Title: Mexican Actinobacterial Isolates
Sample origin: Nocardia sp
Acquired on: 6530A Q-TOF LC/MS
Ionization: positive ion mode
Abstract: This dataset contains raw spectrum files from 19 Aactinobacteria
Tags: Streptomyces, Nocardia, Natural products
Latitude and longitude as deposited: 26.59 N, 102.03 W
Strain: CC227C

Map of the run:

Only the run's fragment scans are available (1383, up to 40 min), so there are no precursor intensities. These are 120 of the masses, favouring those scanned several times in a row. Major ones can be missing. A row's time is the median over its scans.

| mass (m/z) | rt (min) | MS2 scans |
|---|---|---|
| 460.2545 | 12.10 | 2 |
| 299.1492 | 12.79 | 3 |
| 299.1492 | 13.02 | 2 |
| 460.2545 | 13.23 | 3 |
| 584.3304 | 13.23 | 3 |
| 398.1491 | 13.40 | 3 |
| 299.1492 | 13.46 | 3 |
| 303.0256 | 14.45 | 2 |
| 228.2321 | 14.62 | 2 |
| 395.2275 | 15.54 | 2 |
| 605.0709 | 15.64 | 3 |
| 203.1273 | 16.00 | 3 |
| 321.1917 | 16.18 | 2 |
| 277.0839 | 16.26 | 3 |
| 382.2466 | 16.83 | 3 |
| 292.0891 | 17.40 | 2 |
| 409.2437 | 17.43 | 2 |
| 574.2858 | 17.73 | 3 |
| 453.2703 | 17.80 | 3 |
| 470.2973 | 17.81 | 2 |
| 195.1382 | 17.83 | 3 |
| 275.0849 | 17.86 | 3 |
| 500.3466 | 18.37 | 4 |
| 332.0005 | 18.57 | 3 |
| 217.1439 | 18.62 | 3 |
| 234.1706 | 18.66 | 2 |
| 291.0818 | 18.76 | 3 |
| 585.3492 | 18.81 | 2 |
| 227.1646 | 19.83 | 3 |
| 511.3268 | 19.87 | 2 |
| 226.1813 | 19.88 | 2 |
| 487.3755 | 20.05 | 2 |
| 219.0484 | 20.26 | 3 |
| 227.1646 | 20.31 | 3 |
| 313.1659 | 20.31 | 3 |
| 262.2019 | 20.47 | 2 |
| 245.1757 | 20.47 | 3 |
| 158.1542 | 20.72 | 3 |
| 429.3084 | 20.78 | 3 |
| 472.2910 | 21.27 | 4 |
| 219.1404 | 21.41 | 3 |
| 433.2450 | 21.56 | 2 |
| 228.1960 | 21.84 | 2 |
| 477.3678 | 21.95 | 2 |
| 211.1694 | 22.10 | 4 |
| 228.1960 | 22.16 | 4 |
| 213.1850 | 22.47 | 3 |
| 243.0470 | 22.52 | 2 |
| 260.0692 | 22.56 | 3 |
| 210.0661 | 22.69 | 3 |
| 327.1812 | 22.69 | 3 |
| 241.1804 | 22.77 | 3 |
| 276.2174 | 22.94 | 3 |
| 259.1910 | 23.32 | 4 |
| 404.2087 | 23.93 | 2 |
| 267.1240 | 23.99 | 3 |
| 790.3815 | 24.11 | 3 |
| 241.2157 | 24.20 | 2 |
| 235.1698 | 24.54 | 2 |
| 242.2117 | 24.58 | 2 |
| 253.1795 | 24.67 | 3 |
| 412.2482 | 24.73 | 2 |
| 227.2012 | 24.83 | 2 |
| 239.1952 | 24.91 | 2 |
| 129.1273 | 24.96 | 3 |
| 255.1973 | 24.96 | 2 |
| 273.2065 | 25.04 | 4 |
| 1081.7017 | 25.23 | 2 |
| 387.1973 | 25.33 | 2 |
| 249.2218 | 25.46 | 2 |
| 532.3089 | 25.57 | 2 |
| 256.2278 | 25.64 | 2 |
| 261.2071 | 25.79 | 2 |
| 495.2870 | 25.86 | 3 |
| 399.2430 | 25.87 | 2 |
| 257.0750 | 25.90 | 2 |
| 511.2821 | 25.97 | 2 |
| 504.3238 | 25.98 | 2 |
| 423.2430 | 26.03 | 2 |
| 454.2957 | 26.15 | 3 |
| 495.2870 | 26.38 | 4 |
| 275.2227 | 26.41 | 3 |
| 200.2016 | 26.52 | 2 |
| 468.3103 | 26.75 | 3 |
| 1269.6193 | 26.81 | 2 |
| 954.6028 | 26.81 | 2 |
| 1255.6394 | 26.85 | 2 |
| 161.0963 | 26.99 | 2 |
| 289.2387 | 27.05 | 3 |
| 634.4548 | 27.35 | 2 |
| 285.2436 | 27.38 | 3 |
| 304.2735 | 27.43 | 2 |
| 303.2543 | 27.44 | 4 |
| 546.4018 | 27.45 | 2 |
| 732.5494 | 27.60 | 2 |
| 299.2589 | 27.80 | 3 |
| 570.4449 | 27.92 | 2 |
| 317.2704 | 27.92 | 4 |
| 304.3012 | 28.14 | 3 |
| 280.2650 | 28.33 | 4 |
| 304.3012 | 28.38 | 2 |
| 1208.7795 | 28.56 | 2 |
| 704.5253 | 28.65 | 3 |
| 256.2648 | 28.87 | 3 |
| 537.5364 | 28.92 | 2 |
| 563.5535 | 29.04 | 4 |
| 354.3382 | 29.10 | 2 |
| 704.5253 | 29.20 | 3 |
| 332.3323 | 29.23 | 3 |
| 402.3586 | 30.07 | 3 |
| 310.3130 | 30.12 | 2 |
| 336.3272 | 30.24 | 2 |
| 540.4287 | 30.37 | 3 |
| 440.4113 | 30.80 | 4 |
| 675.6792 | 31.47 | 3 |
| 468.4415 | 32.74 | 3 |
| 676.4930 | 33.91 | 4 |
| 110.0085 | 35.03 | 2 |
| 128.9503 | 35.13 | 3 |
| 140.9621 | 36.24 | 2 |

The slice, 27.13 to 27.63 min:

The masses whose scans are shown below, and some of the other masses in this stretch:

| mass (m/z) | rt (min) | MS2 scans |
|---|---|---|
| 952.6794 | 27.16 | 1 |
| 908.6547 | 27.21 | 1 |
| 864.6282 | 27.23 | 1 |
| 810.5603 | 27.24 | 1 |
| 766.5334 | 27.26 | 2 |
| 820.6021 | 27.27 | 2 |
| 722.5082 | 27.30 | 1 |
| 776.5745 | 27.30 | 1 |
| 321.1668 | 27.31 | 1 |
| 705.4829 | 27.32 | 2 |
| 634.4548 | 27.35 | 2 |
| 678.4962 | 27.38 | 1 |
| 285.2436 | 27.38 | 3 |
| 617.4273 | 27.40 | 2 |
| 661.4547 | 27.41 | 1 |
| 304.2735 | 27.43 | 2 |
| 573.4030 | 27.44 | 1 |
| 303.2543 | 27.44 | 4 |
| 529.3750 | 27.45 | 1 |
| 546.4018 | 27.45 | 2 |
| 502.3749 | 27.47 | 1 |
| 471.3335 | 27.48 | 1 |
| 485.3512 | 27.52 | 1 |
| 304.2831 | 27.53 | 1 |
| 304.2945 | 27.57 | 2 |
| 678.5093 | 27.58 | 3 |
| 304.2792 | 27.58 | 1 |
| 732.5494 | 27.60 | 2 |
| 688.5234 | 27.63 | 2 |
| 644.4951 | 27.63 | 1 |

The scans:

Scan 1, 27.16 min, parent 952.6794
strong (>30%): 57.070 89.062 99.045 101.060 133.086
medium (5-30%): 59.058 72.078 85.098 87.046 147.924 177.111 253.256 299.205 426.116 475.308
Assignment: Assigned product ions: 475.308 C28H43O6+, 177.111 C8H17O4+, 133.086 C6H13O3+, 101.060 C5H9O2+, 99.045 C5H7O2+, 57.070 C4H9+. Ion formula probably C46H98NO18+. (p = 0.50).
Candidates for C46H94O18 [M+NH4]+, with the chance of each: CCCCCCCCCCCCOCCOCCOCCOCCOCCOCCOCCOCCOCCOCCOCCOCCOCCOCCOCCOCCOCCO 0.18; none of these 0.82

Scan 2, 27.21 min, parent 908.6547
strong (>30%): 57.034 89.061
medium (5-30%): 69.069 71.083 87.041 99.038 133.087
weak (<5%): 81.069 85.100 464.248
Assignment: Small ions: 89.061 C4H9O2+, 69.069 C5H9+, 57.034 C3H5O+. Possible markers: 89.061 (polyethylene glycol unit).

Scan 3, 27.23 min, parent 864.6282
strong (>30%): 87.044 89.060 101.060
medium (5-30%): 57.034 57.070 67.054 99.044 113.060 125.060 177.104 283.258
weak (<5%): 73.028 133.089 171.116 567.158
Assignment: Small ions: 89.060 C4H9O2+, 87.044 C4H7O2+, 57.070 C4H9+, 57.034 C3H5O+. Possible markers: 89.060 (polyethylene glycol unit).

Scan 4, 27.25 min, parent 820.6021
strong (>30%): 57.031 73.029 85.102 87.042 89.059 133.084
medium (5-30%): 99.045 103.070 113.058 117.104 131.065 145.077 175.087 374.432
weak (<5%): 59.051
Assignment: Small ions: 89.059 C4H9O2+, 85.102 C6H13+, 73.029 C3H5O2+. Possible markers: 89.059 (polyethylene glycol unit).

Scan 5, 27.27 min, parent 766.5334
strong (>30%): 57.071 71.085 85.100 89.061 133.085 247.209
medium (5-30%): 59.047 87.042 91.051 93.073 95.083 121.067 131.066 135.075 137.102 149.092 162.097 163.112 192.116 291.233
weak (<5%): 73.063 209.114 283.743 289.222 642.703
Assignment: Peaks explained: 89.061 C4H9O2+, 71.085 C5H11+, 57.071 C4H9+. [M+NH4]+ of C39H72O13; a weak lead is CCCCCCCCCc1ccc(OCCOCCOCCOCCOCCOCCOCCOCCOCCOCCOCCOCCO)cc1 or something close to it. (p = 0.53). Class: Phenol ethers.
Candidates for C39H72O13 [M+NH4]+, with the chance of each: CCCCCCCCCc1ccc(OCCOCCOCCOCCOCCOCCOCCOCCOCCOCCOCCOCCO)cc1 0.26; CCCCCCC(C)(C)c1ccc(OCCOCCOCCOCCOCCOCCOCCOCCOCCOCCOCCOCCO)cc1 0.10; CCC(C)CCC(CC)c1ccc(OCCOCCOCCOCCOCCOCCOCCOCCOCCOCCOCCOCCO)cc1 0.06; CCCCC(CCCC)c1ccc(OCCOCCOCCOCCOCCOCCOCCOCCOCCOCCOCCOCCO)cc1 0.03; none of these 0.55

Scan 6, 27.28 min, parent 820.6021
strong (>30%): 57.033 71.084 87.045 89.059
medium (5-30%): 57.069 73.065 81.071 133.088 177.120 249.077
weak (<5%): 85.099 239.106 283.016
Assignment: Fragment formulas: 89.059 C4H9O2+, 87.045 C4H7O2+, 73.065 C4H9O+, 71.084 C5H11+, 57.069 C4H9+, 57.033 C3H5O+. Ion formula probably C40H86NO15+. (p = 0.69)

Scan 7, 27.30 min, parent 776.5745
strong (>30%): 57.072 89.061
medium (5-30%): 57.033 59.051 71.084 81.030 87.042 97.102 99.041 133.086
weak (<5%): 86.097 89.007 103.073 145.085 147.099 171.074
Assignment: Ion formula probably C38H82NO14+. The call may need more than this one scan. (p = 0.57).
Candidates for C38H78O14 [M+NH4]+, with the chance of each: CCCCCCCCCCCCOCCOCCOCCOCCOCCOCCOCCOCCOCCOCCOCCOCCOCCO 0.20; none of these 0.80

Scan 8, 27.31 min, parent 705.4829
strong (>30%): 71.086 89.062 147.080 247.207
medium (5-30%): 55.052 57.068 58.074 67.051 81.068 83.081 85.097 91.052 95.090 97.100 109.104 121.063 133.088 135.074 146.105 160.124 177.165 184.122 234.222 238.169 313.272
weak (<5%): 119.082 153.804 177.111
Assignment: Assigned ions: 247.207 C17H27O+, 147.080 C10H11O+. Ion formula probably C37H69O12+. (p = 0.58).
Candidates for C37H68O12 [M+H]+, with the chance of each: CCCCCCCCCc1ccc(OCCOCCOCCOCCOCCOCCOCCOCCOCCOCCOCCO)cc1 0.44; none of these 0.56

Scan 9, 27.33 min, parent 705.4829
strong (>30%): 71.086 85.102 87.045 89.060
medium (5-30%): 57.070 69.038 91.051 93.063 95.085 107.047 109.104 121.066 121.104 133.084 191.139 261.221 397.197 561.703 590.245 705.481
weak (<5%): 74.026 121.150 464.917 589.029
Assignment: Ion formula probably C37H69O12+. This ion alone may not settle the call. (p = 0.62)

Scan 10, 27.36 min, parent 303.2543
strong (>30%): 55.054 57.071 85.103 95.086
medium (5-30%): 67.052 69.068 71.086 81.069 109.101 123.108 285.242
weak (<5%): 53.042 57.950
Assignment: Assigned ions: 95.086 C7H11+, 85.103 C6H13+, 57.071 C4H9+, 55.054 C4H7+. Level 3: C17H34O4 | [M+H]+ | MG 14:0 or isomer.

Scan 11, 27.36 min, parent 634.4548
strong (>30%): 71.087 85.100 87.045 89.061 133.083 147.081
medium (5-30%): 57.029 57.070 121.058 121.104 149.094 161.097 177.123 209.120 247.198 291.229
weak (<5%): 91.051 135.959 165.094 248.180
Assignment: [M+NH4]+ of C33H60O10: Nonoxynol-9, CCCCCCCCCc1ccc(OCCOCCOCCOCCOCCOCCOCCOCCOCCO)cc1, or an isomer much like it. This scan alone may not settle the call. (p = 0.93).
Candidates for C33H60O10 [M+NH4]+, with the chance of each: Nonoxynol-9, CCCCCCCCCc1ccc(OCCOCCOCCOCCOCCOCCOCCOCCOCCO)cc1 0.39; none of these 0.61

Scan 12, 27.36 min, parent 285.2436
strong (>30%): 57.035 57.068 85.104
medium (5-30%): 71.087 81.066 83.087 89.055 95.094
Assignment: Comes out with scan 10, and together they fit one molecule, C17H34O4, as [M+H]+ there and [M+H-H2O]+ here. That would make the ion C17H33O3+.

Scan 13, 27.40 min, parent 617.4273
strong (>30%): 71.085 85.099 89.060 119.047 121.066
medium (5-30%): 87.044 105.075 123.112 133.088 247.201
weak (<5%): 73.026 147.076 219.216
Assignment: Appears at about the same time as scan 11, and the two masses fit one molecule, C33H60O10, as [M+NH4]+ there and [M+H]+ here. Fragments: 121.066 C8H9O+, 89.060 C4H9O2+, 85.099 C6H13+, 71.085 C5H11+. [M+H]+ of C33H60O10: Nonoxynol-9, CCCCCCCCCc1ccc(OCCOCCOCCOCCOCCOCCOCCOCCOCCO)cc1, or an isomer much like it. (p = 0.93). Class: Phenol ethers.
Candidates for C33H60O10 [M+H]+, with the chance of each: Nonoxynol-9, CCCCCCCCCc1ccc(OCCOCCOCCOCCOCCOCCOCCOCCOCCO)cc1 0.35; CCC(C)CC(C)(CC)c1ccc(OCCOCCOCCOCCOCCOCCOCCOCCOCCO)cc1 0.04; none of these 0.61

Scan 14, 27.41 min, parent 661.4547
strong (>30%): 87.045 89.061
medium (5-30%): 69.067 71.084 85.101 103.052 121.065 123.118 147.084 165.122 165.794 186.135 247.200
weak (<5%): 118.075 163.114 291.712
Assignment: Small ions: 123.118 C9H15+, 89.061 C4H9O2+, 87.045 C4H7O2+, 85.101 C6H13+, 71.084 C5H11+. Possible markers: 89.061 (polyethylene glycol unit).

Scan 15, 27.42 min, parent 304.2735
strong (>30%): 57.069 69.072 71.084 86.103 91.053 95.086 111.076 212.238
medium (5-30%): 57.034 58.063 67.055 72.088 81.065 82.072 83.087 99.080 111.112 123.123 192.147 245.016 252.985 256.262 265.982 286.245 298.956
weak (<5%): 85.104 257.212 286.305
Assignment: Small ions: 95.086 C7H11+, 71.084 C5H11+, 69.072 C5H9+, 67.055 C5H7+, 57.069 C4H9+.

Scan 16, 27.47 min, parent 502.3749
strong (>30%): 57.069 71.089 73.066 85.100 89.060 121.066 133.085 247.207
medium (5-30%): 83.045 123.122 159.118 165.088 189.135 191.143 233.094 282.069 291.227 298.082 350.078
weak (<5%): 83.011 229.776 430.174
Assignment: Peaks explained: 247.207 C17H27O+, 85.100 C6H13+, 73.066 C4H9O+, 57.069 C4H9+. [M+NH4]+ of C27H48O7; a weak lead is CCCCCCCCCc1ccc(OCCOCCOCCOCCOCCOCCO)cc1 or something close to it. (p = 0.52). Class: Phenol ethers.
Candidates for C27H48O7 [M+NH4]+, with the chance of each: CCCCCCCCCc1ccc(OCCOCCOCCOCCOCCOCCO)cc1 0.41; CCCCCCC(C)(C)c1ccc(OCCOCCOCCOCCOCCOCCO)cc1 0.15; CCCCCCCCCc1ccccc1OCCOCCOCCOCCOCCOCCO 0.05; none of these 0.39

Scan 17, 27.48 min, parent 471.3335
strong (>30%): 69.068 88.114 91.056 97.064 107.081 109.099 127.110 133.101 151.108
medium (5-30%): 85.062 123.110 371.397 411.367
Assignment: Small ions: 88.114 C5H14N+, 69.068 C5H9+.

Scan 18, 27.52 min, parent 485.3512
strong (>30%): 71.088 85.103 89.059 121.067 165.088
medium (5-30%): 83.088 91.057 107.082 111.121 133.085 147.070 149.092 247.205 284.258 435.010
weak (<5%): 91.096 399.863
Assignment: Appears at about the same time as scan 16, and together they fit one molecule, C27H48O7, as [M+NH4]+ there and [M+H]+ here. So this ion is probably C27H49O7+.

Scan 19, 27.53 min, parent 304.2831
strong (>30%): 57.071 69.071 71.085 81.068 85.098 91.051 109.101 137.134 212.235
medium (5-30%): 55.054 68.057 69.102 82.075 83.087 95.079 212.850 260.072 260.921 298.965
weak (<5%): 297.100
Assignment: Small ions: 83.087 C6H11+, 71.085 C5H11+, 69.071 C5H9+, 57.071 C4H9+, 55.054 C4H7+.

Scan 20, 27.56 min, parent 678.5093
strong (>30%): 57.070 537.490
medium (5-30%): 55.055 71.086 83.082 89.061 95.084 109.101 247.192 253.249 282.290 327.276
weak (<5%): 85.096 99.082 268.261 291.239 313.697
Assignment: Peaks explained: 537.490 C34H65O4+, 247.192 C13H27O4+, 109.101 C8H13+, 95.084 C7H11+, 71.086 C5H11+, 57.070 C4H9+. Lipid: PE 31:0 (C36H72NO8P, [M+H]+).

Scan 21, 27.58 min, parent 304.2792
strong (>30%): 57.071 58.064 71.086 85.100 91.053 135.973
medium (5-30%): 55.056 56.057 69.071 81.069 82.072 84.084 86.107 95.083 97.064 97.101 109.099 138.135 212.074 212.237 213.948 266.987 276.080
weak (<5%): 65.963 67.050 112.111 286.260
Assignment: Small ions: 85.100 C6H13+, 71.086 C5H11+, 69.071 C5H9+, 58.064 C3H8N+, 57.071 C4H9+.

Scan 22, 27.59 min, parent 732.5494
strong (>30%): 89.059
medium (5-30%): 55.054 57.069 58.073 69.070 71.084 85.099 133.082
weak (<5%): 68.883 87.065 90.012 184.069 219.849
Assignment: Assigned ions: 89.059 C4H9O2+, 71.084 C5H11+. [M+NH4]+ of C36H74O13; a weak lead is CCCCCCCCCCCCOCCOCCOCCOCCOCCOCCOCCOCCOCCOCCOCCOCCO or something close to it. (p = 0.52). Class: Organooxygen compounds.
Candidates for C36H74O13 [M+NH4]+, with the chance of each: CCCCCCCCCCCCOCCOCCOCCOCCOCCOCCOCCOCCOCCOCCOCCOCCO 0.32; none of these 0.68

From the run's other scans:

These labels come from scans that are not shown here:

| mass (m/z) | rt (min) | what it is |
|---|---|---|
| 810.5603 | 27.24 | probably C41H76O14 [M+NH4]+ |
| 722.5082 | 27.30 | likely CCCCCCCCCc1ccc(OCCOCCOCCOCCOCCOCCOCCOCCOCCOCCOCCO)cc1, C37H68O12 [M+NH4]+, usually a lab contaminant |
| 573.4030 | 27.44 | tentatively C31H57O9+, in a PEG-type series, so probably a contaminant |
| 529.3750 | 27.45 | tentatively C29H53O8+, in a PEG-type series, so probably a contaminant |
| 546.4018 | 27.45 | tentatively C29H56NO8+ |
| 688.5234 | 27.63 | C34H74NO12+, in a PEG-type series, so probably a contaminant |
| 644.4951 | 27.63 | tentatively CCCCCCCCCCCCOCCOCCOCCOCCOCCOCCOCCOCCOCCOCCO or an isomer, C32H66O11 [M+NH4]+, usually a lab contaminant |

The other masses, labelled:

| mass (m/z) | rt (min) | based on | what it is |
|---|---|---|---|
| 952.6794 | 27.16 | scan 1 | tentatively C46H98NO18+, in a PEG-type series, so probably a contaminant |
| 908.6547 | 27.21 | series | probably an ethoxylated polymer, in a series with steps of C2H4O |
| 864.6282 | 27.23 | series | probably an ethoxylated polymer, in a series with steps of C2H4O |
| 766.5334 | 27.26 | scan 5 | tentatively CCCCCCCCCc1ccc(OCCOCCOCCOCCOCCOCCOCCOCCOCCOCCOCCOCCO)cc1 or an isomer, C39H72O13 [M+NH4]+, usually a lab contaminant |
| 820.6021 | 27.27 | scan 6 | tentatively C40H86NO15+, in a PEG-type series, so probably a contaminant |
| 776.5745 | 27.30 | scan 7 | tentatively C38H82NO14+, in a PEG-type series, so probably a contaminant |
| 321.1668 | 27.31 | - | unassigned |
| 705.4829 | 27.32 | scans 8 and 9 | tentatively C37H69O12+, in a PEG-type series, so probably a contaminant |
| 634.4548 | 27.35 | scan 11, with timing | probably [M+NH4]+ of the molecule that gives 617.4273 (Nonoxynol-9 or an isomer), usually a lab contaminant |
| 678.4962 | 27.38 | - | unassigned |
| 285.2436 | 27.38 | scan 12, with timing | probably [M+H-H2O]+ of the molecule that gives 303.2543 (tentatively MG 14:0 or an isomer) |
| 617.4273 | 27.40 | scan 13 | Nonoxynol-9 or an isomer, C33H60O10 [M+H]+, usually a lab contaminant |
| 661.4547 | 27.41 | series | probably an ethoxylated polymer, in a series with steps of C2H4O |
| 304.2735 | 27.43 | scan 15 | unassigned |
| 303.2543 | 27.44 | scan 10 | tentatively MG 14:0 or an isomer, C17H34O4 [M+H]+ |
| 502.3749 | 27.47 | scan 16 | tentatively CCCCCCCCCc1ccc(OCCOCCOCCOCCOCCOCCO)cc1 or an isomer, C27H48O7 [M+NH4]+, usually a lab contaminant |
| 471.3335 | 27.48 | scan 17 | unassigned |
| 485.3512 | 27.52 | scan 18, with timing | probably [M+H]+ of the molecule that gives 502.3749 (tentatively CCCCCCCCCc1ccc(OCCOCCOCCOCCOCCOCCO)cc1 or an isomer), usually a lab contaminant |
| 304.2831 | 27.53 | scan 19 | unassigned |
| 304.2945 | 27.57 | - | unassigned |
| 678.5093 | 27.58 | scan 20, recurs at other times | PE 31:0, C36H72NO8P [M+H]+ (perhaps background, or a peak's tail) |
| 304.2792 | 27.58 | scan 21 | unassigned |
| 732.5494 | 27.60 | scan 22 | tentatively CCCCCCCCCCCCOCCOCCOCCOCCOCCOCCOCCOCCOCCOCCOCCOCCO or an isomer, C36H74O13 [M+NH4]+, usually a lab contaminant |

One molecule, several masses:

- At 27.40 min, 2 masses probably come from one molecule, Nonoxynol-9 or an isomer (C33H60O10), usually a lab contaminant: 617.4273 [M+H]+ and 634.4548 [M+NH4]+.
- At 27.44 min, 2 masses probably come from one molecule, tentatively MG 14:0 or an isomer (C17H34O4): 303.2543 [M+H]+ and 285.2436 [M+H-H2O]+.
- At 27.47 min, 2 masses probably come from one molecule, tentatively CCCCCCCCCc1ccc(OCCOCCOCCOCCOCCOCCO)cc1 or an isomer (C27H48O7), usually a lab contaminant: 502.3749 [M+NH4]+ and 485.3512 [M+H]+.